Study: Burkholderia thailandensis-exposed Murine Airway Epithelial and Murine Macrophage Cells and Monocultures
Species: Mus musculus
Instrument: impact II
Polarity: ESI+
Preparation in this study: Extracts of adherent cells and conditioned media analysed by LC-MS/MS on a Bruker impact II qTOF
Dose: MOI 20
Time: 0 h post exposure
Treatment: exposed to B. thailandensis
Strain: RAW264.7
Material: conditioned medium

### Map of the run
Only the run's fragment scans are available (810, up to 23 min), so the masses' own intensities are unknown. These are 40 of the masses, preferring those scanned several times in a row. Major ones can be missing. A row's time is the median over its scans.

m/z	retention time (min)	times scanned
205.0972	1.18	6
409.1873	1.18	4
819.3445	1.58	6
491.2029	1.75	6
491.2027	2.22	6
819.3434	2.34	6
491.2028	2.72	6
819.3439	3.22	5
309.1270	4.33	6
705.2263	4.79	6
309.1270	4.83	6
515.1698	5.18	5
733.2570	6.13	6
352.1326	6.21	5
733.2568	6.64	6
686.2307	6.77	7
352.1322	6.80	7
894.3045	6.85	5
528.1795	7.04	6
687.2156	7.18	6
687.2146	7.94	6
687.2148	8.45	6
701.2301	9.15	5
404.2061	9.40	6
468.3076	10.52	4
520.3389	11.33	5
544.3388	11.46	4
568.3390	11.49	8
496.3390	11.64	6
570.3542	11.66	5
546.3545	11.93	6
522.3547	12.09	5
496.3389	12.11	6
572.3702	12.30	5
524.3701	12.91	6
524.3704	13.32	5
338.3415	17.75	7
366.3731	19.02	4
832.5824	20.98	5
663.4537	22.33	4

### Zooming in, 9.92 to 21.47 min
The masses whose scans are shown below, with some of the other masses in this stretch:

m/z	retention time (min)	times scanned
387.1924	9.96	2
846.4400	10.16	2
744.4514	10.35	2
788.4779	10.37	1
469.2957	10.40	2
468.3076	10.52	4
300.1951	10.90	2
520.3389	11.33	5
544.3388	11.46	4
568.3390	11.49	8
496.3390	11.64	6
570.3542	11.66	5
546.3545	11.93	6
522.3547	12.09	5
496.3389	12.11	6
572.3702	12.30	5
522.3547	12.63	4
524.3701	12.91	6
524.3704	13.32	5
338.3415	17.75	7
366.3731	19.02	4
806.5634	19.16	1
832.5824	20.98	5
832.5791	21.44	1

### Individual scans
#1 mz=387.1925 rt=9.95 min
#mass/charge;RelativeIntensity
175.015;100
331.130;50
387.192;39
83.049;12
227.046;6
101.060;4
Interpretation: Tentative composition C21H27N2O5+. A better scan would help confirm this.

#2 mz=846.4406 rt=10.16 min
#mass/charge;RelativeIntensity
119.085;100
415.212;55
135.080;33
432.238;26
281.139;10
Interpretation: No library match. No confident formula. Small ions: 135.080 C9H11O+, 119.085 C9H11+.

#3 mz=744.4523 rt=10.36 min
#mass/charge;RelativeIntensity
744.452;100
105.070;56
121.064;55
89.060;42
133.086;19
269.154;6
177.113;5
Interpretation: Ion C38H66NO13+, likely [M+NH4]+ of C38H62O13; structure open. A better scan would help confirm this. Estimated probability 0.83.
Fragment ions:
  744.452: C38H66NO13+ (precursor)
  269.154: C18H21O2+
  133.086: C6H13O3+
  121.064: C8H9O+
  105.070: C8H9+
  89.060: C4H9O2+

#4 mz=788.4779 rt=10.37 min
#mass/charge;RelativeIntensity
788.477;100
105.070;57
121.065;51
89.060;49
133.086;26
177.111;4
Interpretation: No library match. No confident formula. Small ions: 133.086 C6H13O3+, 121.065 C8H9O+, 105.070 C8H9+, 89.060 C4H9O2+. Commonly read as 133.086 (polyethylene glycol unit), 89.060 (polyethylene glycol unit), though other structures fit.

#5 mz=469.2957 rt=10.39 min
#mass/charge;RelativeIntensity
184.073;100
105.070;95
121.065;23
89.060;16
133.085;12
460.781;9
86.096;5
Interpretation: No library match. No confident formula. Small ions: 121.065 C8H9O+, 105.070 C8H9+, 89.060 C4H9O2+. Commonly read as 89.060 (polyethylene glycol unit), though other structures fit.

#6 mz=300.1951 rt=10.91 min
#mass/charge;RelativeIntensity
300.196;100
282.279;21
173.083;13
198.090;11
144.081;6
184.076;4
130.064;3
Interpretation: Ion C19H26NO2+, likely [M+H]+ of C19H25NO2; structure open. Estimated probability 0.95. Likely class: Quinolines and derivatives.
Possible structures for C19H25NO2 [M+H]+ (probability):
  0.27 1-hydroxy-3-methyl-2-[(E)-non-2-enyl]quinolin-4-one, CCCCCCC=CCc1c(C)c(=O)c2ccccc2n1O
  0.04 Cc1c(CC=CCCCCCCO)[nH]c2ccccc2c1=O (in silico)
  0.04 2-[(E)-1-hydroxynon-2-enyl]-3-methyl-1H-quinolin-4-one, CCCCCCC=CC(O)c1[nH]c2ccccc2c(=O)c1C
  0.03 CCCCCC(O)C1CCc2cc(=O)c3ccccc3n2C1
  0.62 other
Fragment ions:
  300.196: C19H26NO2+ (precursor)
  198.090: C13H12NO+ (loss of C6H14O)
  184.076: C12H10NO+ (loss of C7H16O)
  173.083: C11H11NO+•
  144.081: C10H10N+ (loss of C9H16O2)
  130.064: C9H8N+ (loss of C10H18O2)

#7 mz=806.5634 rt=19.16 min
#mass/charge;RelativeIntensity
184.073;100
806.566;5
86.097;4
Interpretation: Ion C46H81NO8P+, likely [M+H]+ of C46H80NO8P; structure open. Estimated probability 0.88. Likely class: Glycerophospholipids.
Fragment ions:
  806.566: C46H81NO8P+ (precursor)
  184.073: C5H15NO4P+
  86.097: C5H12N+

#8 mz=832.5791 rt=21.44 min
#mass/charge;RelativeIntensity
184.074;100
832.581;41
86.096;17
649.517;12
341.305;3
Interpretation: Tentative composition C46H84NNaO8P+. This ion alone may not settle the call. Estimated probability 0.67.
Fragment ions:
  832.581: C46H84NNaO8P+ (precursor)
  86.096: C5H12N+

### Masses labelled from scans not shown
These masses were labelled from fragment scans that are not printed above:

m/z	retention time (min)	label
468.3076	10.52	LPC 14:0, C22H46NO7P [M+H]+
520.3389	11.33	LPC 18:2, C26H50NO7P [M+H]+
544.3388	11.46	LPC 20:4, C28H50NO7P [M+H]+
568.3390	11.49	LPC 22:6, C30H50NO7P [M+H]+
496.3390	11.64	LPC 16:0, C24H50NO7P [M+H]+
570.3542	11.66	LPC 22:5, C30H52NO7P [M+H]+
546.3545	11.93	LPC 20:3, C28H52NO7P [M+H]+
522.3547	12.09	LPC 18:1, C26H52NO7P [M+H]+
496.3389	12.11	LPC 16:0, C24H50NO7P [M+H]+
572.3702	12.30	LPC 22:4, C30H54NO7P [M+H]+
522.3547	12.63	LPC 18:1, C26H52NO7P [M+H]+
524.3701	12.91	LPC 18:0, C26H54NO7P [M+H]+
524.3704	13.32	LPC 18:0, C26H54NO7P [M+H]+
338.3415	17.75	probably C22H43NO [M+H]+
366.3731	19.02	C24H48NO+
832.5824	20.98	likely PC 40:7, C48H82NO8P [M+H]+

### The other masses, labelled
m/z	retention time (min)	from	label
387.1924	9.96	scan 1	tentatively C21H27N2O5+
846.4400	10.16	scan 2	unlabelled
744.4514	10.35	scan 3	probably C38H62O13 [M+NH4]+
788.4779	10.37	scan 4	unlabelled
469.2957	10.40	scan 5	unlabelled
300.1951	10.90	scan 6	probably C19H25NO2 [M+H]+
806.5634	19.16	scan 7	probably C46H80NO8P [M+H]+
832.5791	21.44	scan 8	tentatively C46H84NNaO8P+